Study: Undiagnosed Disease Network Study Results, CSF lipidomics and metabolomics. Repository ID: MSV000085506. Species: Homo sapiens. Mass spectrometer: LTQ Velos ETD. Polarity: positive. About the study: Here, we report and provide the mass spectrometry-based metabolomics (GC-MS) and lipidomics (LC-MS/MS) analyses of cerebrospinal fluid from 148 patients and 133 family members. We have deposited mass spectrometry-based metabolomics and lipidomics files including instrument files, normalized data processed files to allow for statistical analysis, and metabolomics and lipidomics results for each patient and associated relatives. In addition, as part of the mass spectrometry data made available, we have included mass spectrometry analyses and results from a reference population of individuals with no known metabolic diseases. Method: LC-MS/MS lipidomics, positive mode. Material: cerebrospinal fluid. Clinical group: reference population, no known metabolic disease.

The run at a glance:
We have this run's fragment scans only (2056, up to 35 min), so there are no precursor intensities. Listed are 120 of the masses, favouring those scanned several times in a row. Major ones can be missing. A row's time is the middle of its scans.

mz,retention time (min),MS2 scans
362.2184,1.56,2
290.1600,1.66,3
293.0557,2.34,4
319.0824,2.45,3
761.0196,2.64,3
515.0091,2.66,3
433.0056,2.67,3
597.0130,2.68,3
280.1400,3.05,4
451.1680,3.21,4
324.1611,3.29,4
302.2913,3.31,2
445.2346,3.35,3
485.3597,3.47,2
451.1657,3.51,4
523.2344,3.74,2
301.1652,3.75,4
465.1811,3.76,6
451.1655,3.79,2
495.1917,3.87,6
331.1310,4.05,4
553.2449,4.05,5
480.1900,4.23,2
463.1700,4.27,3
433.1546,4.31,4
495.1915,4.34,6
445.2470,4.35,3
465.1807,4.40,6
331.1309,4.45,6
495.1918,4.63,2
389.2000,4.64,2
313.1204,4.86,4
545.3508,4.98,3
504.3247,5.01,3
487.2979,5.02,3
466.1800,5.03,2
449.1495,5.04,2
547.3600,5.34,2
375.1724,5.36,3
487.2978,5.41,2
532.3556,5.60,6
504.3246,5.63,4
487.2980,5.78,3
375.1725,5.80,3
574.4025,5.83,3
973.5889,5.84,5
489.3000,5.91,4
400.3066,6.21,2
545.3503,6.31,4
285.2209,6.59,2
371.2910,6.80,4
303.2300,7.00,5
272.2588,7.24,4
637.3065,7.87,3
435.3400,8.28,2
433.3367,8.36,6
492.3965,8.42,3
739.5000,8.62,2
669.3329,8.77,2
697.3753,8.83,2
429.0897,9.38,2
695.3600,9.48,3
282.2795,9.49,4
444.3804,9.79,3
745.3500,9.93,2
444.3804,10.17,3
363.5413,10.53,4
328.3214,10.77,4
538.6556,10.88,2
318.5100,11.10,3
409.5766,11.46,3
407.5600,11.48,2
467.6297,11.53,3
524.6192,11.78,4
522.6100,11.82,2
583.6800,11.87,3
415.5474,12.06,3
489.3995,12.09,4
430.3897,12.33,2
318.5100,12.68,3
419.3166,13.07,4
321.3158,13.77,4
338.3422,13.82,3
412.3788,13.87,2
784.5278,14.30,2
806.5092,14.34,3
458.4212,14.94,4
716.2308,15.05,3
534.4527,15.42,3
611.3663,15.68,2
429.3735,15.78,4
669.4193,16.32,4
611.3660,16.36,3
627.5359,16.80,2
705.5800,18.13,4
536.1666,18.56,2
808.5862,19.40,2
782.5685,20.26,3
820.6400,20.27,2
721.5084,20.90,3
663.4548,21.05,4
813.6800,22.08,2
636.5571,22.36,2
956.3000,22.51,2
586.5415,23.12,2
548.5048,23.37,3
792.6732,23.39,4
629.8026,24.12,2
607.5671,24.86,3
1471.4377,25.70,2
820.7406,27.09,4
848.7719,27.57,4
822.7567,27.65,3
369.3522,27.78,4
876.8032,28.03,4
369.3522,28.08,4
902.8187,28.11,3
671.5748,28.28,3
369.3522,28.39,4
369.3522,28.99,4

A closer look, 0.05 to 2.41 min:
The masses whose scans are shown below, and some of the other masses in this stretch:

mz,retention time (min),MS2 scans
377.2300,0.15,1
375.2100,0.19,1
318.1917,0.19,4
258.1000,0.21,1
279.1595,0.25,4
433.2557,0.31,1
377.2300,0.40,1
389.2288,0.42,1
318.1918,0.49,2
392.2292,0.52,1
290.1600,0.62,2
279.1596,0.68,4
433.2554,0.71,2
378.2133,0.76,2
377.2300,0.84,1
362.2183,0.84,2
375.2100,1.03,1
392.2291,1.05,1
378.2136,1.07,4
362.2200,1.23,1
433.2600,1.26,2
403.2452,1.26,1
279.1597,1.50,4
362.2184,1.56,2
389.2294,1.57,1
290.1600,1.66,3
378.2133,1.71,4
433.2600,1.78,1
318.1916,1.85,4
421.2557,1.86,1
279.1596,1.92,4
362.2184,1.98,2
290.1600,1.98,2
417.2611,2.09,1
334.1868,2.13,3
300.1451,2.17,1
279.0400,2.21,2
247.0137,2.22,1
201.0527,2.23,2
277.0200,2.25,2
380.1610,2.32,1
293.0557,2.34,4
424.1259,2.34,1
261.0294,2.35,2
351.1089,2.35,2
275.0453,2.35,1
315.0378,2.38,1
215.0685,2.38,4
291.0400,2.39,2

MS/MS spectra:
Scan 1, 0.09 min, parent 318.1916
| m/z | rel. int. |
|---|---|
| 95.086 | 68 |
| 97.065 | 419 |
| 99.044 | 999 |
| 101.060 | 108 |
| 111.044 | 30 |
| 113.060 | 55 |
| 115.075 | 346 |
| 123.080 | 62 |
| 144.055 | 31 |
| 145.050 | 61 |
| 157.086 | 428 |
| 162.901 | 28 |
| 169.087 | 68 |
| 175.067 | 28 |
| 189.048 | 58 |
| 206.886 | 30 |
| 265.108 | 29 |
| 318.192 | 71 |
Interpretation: Likely formula C15H24O6 ([M+NH4]+, ion C15H28NO6+).
Peak formulas, by exact mass: 318.192: C15H28NO6+ (precursor); 169.087: C9H13O3+; 157.086: C8H13O3+; 145.050: C6H9O4+; 123.080: C8H11O+; 115.075: C6H11O2+; 113.060: C6H9O2+; 101.060: C5H9O2+; 99.044: C5H7O2+; 97.065: C6H9O+; 95.086: C7H11+

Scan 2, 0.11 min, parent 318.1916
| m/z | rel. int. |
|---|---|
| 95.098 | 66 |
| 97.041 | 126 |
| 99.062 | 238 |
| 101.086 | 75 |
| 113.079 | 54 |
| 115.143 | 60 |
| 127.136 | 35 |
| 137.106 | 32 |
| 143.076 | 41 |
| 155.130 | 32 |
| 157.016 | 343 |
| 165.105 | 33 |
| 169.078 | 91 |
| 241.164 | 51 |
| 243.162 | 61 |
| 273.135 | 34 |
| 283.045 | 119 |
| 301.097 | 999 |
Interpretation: Composition C15H28NO6+; not identified further. This scan alone may not settle the call. Much of the strong signal is not assigned to this ion.

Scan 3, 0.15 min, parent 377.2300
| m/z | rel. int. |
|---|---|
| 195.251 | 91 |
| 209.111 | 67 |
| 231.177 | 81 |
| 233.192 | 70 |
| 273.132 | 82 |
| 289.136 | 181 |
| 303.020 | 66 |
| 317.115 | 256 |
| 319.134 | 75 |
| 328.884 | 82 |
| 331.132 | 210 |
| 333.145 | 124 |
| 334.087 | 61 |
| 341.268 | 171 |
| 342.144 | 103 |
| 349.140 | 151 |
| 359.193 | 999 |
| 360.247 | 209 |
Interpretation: Tentative composition C20H34NaO5+. This scan alone may not settle the call. Much of the strong signal is not assigned to this ion.

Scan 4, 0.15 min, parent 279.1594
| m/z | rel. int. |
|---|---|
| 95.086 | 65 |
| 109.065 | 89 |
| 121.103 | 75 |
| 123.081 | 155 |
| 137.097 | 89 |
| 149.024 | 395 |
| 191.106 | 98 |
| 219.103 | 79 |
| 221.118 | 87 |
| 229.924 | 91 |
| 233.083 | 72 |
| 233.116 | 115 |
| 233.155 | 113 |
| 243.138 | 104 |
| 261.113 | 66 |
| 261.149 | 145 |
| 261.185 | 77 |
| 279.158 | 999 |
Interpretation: Composition C16H23O4+; not identified further.
Peak formulas, by exact mass: 279.158: C16H23O4+ (precursor); 261.149: C16H21O3+ (H2O lost); 243.138: C16H19O2+ (2 H2O lost); 233.155: C15H21O2+ (CH2O2 lost); 221.118: C13H17O3+ (C3H6O lost); 219.103: C13H15O3+ (C3H8O lost); 149.024: C8H5O3+; 137.097: C9H13O+; 123.081: C8H11O+; 121.103: C9H13+; 109.065: C7H9O+; 95.086: C7H11+

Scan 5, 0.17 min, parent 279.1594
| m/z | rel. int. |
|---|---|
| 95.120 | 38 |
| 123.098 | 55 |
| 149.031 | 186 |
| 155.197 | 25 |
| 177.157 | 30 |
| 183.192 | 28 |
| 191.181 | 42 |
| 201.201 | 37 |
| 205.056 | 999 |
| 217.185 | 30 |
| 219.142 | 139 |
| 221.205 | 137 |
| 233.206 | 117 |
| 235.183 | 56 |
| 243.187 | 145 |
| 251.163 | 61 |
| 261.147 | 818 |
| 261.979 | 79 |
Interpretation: Tentative composition C16H23O4+. Much of the strong signal is not assigned to this ion.

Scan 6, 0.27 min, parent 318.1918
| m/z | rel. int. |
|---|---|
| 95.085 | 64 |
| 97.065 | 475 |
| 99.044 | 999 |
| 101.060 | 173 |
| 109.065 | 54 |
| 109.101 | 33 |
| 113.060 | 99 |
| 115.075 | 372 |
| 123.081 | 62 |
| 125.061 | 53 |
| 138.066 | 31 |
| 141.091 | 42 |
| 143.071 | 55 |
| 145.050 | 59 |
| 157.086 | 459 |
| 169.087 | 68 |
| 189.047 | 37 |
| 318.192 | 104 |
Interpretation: Likely formula C15H24O6 ([M+NH4]+, ion C15H28NO6+).
Peak formulas, by exact mass: 318.192: C15H28NO6+ (precursor); 169.087: C9H13O3+; 157.086: C8H13O3+; 145.050: C6H9O4+; 143.071: C7H11O3+; 141.091: C8H13O2+; 125.061: C7H9O2+; 123.081: C8H11O+; 115.075: C6H11O2+; 113.060: C6H9O2+; 109.065: C7H9O+; 101.060: C5H9O2+; 99.044: C5H7O2+; 97.065: C6H9O+; 95.085: C7H11+

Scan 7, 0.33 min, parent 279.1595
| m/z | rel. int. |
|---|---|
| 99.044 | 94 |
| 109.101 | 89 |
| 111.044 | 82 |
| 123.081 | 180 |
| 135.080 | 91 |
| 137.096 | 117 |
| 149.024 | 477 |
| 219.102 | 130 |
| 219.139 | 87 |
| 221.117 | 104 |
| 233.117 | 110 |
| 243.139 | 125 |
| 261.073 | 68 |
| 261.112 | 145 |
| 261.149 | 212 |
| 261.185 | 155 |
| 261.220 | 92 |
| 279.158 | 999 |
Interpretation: Likely formula C16H22O4 ([M+H]+, ion C16H23O4+).
Peak formulas, by exact mass: 279.158: C16H23O4+ (precursor); 261.149: C16H21O3+ (H2O lost); 243.139: C16H19O2+ (2 H2O lost); 233.117: C14H17O3+ (C2H6O lost); 221.117: C13H17O3+ (C3H6O lost); 219.139: C14H19O2+ (C2H4O2 lost); 219.102: C13H15O3+ (C3H8O lost); 149.024: C8H5O3+; 137.096: C9H13O+; 135.080: C9H11O+; 123.081: C8H11O+; 111.044: C6H7O2+; 109.101: C8H13+; 99.044: C5H7O2+

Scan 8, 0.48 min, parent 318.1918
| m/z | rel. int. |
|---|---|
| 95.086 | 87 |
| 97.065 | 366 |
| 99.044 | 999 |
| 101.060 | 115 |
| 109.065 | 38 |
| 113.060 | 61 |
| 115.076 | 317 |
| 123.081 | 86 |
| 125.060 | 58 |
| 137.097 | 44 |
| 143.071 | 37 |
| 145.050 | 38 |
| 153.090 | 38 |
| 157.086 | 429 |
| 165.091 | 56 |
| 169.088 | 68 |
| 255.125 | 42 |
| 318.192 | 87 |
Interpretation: Likely formula C15H24O6 ([M+NH4]+, ion C15H28NO6+).
Peak formulas, by exact mass: 318.192: C15H28NO6+ (precursor); 165.091: C10H13O2+; 157.086: C8H13O3+; 137.097: C9H13O+; 125.060: C7H9O2+; 123.081: C8H11O+; 115.076: C6H11O2+; 113.060: C6H9O2+; 101.060: C5H9O2+; 99.044: C5H7O2+; 97.065: C6H9O+; 95.086: C7H11+

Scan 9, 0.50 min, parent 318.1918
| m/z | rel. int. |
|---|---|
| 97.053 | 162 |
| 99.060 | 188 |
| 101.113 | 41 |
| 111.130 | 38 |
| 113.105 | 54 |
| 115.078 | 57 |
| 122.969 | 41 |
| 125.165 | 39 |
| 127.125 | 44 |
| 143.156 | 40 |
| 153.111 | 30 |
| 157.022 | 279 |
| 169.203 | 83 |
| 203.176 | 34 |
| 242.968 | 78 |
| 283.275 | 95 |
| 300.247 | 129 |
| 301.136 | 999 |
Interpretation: Composition C15H28NO6+; not identified further. This scan alone may not settle the call. Much of the strong signal is not assigned to this ion.

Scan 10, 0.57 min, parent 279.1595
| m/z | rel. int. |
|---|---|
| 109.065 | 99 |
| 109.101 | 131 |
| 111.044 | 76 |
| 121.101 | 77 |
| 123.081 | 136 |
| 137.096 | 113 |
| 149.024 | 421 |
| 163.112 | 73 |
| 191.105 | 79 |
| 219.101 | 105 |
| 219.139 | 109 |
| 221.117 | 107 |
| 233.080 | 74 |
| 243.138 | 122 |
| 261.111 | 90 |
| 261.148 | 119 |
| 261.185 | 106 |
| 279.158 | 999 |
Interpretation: Likely formula C16H22O4 ([M+H]+, ion C16H23O4+).
Structure candidates for C16H22O4 [M+H]+, most likely first: Dibutyl phthalate, CCCCOC(=O)c1ccccc1C(=O)OCCCC (0.20); something else (0.80)
Peak formulas, by exact mass: 279.158: C16H23O4+ (precursor); 261.148: C16H21O3+ (H2O lost); 243.138: C16H19O2+ (2 H2O lost); 221.117: C13H17O3+ (C3H6O lost); 219.139: C14H19O2+ (C2H4O2 lost); 163.112: C11H15O+; 149.024: C8H5O3+; 137.096: C9H13O+; 123.081: C8H11O+; 121.101: C9H13+; 111.044: C6H7O2+; 109.101: C8H13+; 109.065: C7H9O+

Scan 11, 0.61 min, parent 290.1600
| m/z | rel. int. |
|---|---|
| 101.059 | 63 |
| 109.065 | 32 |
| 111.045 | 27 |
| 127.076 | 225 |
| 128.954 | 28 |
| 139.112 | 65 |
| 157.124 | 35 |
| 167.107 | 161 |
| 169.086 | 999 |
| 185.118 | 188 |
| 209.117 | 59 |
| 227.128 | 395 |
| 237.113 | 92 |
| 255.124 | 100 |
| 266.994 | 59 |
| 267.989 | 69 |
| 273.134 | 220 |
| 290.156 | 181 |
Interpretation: Composition C13H24NO6+; not identified further.
Peak formulas, by exact mass: 273.134: C13H21O6+ (NH3 lost); 255.124: C13H19O5+ (H2O + NH3 lost); 237.113: C13H17O4+ (2 H2O + NH3 lost); 227.128: C12H19O4+ (CH5NO2 lost); 209.117: C12H17O3+; 185.118: C10H17O3+; 169.086: C9H13O3+; 167.107: C10H15O2+; 139.112: C9H15O+; 127.076: C7H11O2+; 101.059: C5H9O2+

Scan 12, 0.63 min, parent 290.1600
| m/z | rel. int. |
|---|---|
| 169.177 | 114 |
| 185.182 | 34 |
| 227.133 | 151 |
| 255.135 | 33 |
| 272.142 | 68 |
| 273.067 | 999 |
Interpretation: Composition C13H24NO6+; not identified further. This scan alone may not settle the call. Much of the strong signal is not assigned to this ion.

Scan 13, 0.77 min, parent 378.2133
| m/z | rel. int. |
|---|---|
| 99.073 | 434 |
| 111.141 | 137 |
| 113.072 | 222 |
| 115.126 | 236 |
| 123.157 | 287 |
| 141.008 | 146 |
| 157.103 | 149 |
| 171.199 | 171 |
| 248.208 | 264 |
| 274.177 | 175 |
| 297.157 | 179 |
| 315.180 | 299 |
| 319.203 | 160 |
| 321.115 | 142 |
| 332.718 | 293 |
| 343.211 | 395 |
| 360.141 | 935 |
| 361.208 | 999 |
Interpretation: Tentative composition C17H32NO8+. This scan alone may not settle the call.

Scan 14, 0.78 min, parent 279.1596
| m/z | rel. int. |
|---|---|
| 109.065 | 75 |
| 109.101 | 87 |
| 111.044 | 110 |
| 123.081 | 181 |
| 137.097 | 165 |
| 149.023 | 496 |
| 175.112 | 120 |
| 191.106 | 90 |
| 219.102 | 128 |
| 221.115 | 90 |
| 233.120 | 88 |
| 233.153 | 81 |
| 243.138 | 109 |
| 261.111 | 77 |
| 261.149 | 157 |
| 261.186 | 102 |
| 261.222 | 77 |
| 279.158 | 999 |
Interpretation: Composition C16H23O4+; not identified further.
Peak formulas, by exact mass: 279.158: C16H23O4+ (precursor); 261.149: C16H21O3+ (H2O lost); 243.138: C16H19O2+ (2 H2O lost); 219.102: C13H15O3+ (C3H8O lost); 175.112: C12H15O+; 149.023: C8H5O3+; 137.097: C9H13O+; 123.081: C8H11O+; 111.044: C6H7O2+; 109.101: C8H13+; 109.065: C7H9O+

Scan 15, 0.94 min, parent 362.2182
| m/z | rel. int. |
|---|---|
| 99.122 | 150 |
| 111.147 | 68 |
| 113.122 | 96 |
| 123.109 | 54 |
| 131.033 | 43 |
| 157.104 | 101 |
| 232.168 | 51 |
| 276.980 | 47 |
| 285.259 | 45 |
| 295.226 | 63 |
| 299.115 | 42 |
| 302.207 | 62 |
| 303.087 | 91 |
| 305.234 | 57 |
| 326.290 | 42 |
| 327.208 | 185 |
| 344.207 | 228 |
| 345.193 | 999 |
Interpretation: Tentative composition C17H32NO7+.

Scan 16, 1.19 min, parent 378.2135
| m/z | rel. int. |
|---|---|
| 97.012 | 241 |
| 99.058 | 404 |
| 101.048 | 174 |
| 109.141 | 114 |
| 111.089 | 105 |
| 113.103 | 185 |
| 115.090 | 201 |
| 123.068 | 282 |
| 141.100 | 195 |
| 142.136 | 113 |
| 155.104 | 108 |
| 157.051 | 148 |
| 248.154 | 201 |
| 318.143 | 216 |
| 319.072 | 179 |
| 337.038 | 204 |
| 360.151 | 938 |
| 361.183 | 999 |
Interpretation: Tentative composition C17H32NO8+. This scan alone may not settle the call.

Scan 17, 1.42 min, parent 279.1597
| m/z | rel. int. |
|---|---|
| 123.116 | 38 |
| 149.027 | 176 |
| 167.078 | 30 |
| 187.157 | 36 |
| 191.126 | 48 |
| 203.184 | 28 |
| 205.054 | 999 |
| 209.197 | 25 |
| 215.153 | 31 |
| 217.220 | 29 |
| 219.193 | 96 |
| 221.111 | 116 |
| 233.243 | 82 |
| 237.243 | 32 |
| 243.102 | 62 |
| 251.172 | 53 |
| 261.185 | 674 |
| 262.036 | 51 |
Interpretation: Tentative composition C16H23O4+. Much of the strong signal is not assigned to this ion.

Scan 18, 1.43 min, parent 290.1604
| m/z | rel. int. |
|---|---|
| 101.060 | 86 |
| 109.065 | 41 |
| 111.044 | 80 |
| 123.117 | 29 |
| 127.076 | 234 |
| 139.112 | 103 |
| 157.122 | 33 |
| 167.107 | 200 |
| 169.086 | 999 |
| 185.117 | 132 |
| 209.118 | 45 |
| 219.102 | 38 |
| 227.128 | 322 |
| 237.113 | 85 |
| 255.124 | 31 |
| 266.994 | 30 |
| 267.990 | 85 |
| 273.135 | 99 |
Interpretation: Composition C13H24NO6+; not identified further.
Peak formulas, by exact mass: 273.135: C13H21O6+ (NH3 lost); 237.113: C13H17O4+ (2 H2O + NH3 lost); 227.128: C12H19O4+ (CH5NO2 lost); 209.118: C12H17O3+; 185.117: C10H17O3+; 169.086: C9H13O3+; 167.107: C10H15O2+; 139.112: C9H15O+; 127.076: C7H11O2+; 111.044: C6H7O2+; 109.065: C7H9O+; 101.060: C5H9O2+

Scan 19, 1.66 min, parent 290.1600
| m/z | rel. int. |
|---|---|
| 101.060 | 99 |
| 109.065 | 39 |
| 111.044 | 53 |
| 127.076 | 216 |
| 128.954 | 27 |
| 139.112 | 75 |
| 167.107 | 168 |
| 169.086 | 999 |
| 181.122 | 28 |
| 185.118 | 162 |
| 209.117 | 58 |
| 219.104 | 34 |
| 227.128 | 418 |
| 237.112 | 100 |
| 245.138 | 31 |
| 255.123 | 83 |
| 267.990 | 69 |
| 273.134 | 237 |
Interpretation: Composition C13H24NO6+; not identified further.
Peak formulas, by exact mass: 273.134: C13H21O6+ (NH3 lost); 255.123: C13H19O5+ (H2O + NH3 lost); 237.112: C13H17O4+ (2 H2O + NH3 lost); 227.128: C12H19O4+ (CH5NO2 lost); 209.117: C12H17O3+; 185.118: C10H17O3+; 169.086: C9H13O3+; 167.107: C10H15O2+; 139.112: C9H15O+; 127.076: C7H11O2+; 111.044: C6H7O2+; 101.060: C5H9O2+

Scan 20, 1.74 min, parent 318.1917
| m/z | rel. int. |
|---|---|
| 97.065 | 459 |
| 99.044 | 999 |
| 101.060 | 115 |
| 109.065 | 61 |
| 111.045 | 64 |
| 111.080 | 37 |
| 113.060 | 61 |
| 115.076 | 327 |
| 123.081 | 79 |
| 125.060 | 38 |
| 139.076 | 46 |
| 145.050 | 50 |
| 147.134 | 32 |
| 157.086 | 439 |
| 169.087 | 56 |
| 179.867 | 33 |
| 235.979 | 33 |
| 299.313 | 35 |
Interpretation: Likely formula C15H24O6 ([M+NH4]+, ion C15H28NO6+).
Peak formulas, by exact mass: 169.087: C9H13O3+; 157.086: C8H13O3+; 145.050: C6H9O4+; 139.076: C8H11O2+; 123.081: C8H11O+; 115.076: C6H11O2+; 113.060: C6H9O2+; 111.045: C6H7O2+; 109.065: C7H9O+; 101.060: C5H9O2+; 99.044: C5H7O2+; 97.065: C6H9O+

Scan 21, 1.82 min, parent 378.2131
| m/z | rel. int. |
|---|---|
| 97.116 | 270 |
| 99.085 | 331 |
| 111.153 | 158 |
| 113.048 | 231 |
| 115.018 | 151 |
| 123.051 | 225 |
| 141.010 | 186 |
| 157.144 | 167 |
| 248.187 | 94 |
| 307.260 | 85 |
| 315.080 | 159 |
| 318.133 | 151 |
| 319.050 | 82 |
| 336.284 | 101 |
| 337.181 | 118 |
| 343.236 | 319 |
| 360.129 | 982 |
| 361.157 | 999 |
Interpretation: Tentative composition C18H28N5O4+. This scan alone may not settle the call. Much of the strong signal is not assigned to this ion.

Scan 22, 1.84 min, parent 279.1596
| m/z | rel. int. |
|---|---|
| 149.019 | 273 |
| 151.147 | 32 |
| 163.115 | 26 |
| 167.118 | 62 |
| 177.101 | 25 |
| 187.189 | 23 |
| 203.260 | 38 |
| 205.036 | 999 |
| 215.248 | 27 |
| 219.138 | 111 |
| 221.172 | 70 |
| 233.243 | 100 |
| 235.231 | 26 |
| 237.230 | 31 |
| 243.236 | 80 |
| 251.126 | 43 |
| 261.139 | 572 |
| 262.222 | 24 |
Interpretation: Likely formula C16H22O4 ([M+H]+, ion C16H23O4+). Much of the strong signal is not assigned to this ion.

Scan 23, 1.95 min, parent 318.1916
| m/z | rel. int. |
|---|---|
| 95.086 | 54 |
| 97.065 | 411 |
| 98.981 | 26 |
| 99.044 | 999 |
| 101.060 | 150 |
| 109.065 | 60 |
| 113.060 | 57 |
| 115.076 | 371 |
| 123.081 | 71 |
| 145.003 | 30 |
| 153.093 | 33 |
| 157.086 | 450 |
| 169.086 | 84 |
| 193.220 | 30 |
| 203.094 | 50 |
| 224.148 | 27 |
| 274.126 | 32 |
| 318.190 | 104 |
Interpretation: Likely formula C15H24O6 ([M+NH4]+, ion C15H28NO6+).
Peak formulas, by exact mass: 318.190: C15H28NO6+ (precursor); 169.086: C9H13O3+; 157.086: C8H13O3+; 123.081: C8H11O+; 115.076: C6H11O2+; 113.060: C6H9O2+; 109.065: C7H9O+; 101.060: C5H9O2+; 99.044: C5H7O2+; 97.065: C6H9O+; 95.086: C7H11+

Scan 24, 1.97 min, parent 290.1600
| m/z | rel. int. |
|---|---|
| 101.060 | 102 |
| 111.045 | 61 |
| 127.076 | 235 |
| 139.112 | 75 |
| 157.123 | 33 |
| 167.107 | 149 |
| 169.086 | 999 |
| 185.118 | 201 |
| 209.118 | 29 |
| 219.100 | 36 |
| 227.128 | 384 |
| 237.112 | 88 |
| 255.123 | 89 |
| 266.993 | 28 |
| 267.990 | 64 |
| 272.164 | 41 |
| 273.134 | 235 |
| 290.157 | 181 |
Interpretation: Composition C13H24NO6+; not identified further.
Peak formulas, by exact mass: 273.134: C13H21O6+ (NH3 lost); 255.123: C13H19O5+ (H2O + NH3 lost); 237.112: C13H17O4+ (2 H2O + NH3 lost); 227.128: C12H19O4+ (CH5NO2 lost); 185.118: C10H17O3+; 169.086: C9H13O3+; 167.107: C10H15O2+; 139.112: C9H15O+; 127.076: C7H11O2+; 111.045: C6H7O2+; 101.060: C5H9O2+

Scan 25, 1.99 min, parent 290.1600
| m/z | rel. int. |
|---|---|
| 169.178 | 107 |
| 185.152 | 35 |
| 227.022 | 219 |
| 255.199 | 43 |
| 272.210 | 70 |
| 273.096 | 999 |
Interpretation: Composition C13H24NO6+; not identified further. This scan alone may not settle the call. Much of the strong signal is not assigned to this ion.

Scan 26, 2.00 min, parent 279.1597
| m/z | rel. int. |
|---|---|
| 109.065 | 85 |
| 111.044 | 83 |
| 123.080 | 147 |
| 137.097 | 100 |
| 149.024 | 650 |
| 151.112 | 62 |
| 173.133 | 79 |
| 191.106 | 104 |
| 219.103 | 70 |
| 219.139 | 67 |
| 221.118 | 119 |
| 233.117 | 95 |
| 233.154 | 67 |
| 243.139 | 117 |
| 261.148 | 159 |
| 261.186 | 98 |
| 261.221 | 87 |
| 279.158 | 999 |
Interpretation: Likely formula C16H22O4 ([M+H]+, ion C16H23O4+).
Structure candidates for C16H22O4 [M+H]+, most likely first: Dibutyl phthalate, CCCCOC(=O)c1ccccc1C(=O)OCCCC (0.15); Octyl hydrogen phthalate, CCCCCCCCOC(=O)c1ccccc1C(=O)O (0.03); something else (0.82)
Peak formulas, by exact mass: 279.158: C16H23O4+ (precursor); 261.148: C16H21O3+ (H2O lost); 243.139: C16H19O2+ (2 H2O lost); 233.154: C15H21O2+ (CH2O2 lost); 233.117: C14H17O3+ (C2H6O lost); 221.118: C13H17O3+ (C3H6O lost); 219.139: C14H19O2+ (C2H4O2 lost); 173.133: C13H17+; 151.112: C10H15O+; 149.024: C8H5O3+; 137.097: C9H13O+; 123.080: C8H11O+; 111.044: C6H7O2+; 109.065: C7H9O+

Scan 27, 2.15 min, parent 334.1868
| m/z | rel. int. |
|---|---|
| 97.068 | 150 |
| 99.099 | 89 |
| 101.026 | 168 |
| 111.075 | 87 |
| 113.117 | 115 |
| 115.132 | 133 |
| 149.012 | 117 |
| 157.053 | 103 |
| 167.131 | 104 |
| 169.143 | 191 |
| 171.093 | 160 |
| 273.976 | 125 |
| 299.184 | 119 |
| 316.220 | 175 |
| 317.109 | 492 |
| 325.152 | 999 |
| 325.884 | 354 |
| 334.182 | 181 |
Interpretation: Composition C15H28NO7+; not identified further. This scan alone may not settle the call. Much of the strong signal is not assigned to this ion.

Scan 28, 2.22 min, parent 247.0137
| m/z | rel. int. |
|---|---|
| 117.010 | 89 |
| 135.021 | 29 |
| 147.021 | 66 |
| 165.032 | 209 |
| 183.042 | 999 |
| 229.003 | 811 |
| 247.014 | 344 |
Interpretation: Likely formula C5H12O7P2 ([M+H]+, ion C5H13O7P2+).
Peak formulas, by exact mass: 247.014: C5H13O7P2+ (precursor); 229.003: C5H11O6P2+ (H2O lost); 165.032: C5H10O4P+ (H3O3P lost); 147.021: C5H8O3P+

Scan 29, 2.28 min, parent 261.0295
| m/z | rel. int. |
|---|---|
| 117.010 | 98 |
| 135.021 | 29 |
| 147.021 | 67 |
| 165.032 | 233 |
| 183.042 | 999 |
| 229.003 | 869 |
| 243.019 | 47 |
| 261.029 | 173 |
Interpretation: Reads as metal adduct ion.

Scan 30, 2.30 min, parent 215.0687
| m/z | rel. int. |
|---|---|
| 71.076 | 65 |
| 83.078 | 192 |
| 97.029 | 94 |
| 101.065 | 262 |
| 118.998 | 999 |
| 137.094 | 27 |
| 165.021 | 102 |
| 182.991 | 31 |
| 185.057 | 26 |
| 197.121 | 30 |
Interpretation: Tentative composition C11H12NaO3+. This scan alone may not settle the call. Much of the strong signal is not assigned to this ion.

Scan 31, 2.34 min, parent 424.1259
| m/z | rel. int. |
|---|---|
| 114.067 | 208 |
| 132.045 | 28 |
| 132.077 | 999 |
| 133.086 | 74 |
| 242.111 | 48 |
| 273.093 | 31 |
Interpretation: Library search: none. Formula candidates: C20H18N5O6+ 0.39. Small ions: 114.067 C4H8N3O+.

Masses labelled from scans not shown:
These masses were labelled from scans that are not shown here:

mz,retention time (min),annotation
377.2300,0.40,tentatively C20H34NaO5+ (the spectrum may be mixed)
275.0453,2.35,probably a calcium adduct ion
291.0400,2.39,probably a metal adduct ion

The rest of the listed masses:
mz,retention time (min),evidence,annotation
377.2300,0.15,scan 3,tentatively C20H34NaO5+ (the spectrum may be mixed)
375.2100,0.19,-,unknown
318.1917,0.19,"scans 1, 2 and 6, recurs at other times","probably C15H24O6 [M+NH4]+ (perhaps background, or a peak's tail)"
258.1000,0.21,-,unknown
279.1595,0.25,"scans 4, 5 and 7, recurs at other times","probably C16H22O4 [M+H]+ (perhaps background, or a peak's tail)"
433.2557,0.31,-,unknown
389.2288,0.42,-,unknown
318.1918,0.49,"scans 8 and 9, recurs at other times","probably C15H24O6 [M+NH4]+ (perhaps background, or a peak's tail)"
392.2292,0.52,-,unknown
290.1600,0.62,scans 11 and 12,C13H24NO6+
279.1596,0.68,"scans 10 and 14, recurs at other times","probably C16H22O4 [M+H]+ (perhaps background, or a peak's tail)"
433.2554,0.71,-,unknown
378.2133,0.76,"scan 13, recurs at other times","tentatively C17H32NO8+ (perhaps background, or a peak's tail)"
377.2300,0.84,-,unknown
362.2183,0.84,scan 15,tentatively C17H32NO7+
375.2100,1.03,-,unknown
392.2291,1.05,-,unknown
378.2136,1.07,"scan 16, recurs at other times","tentatively C17H32NO8+ (perhaps background, or a peak's tail)"
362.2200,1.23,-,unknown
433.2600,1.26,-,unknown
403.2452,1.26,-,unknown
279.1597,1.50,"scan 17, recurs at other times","tentatively C16H23O4+ (the spectrum may be mixed) (perhaps background, or a peak's tail)"
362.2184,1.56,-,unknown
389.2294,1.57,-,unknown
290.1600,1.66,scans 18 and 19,C13H24NO6+
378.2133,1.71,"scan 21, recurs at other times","tentatively C18H28N5O4+ (the spectrum may be mixed) (perhaps background, or a peak's tail)"
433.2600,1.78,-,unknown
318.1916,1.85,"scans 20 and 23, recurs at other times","probably C15H24O6 [M+NH4]+ (perhaps background, or a peak's tail)"
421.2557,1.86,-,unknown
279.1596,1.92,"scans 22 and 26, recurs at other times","probably C16H22O4 [M+H]+ (the spectrum may be mixed) (perhaps background, or a peak's tail)"
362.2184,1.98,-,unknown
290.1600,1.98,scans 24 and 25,C13H24NO6+
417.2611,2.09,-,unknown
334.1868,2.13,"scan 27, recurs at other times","probably C15H28NO7+ (the spectrum may be mixed) (perhaps background, or a peak's tail)"
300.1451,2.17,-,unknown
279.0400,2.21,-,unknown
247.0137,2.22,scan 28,probably C5H12O7P2 [M+H]+
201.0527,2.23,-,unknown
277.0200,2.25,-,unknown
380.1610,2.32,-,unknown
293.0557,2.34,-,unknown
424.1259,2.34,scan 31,unknown
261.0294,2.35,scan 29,probably a metal adduct ion
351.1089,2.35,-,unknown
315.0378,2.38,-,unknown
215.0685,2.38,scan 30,tentatively C11H12NaO3+ (the spectrum may be mixed)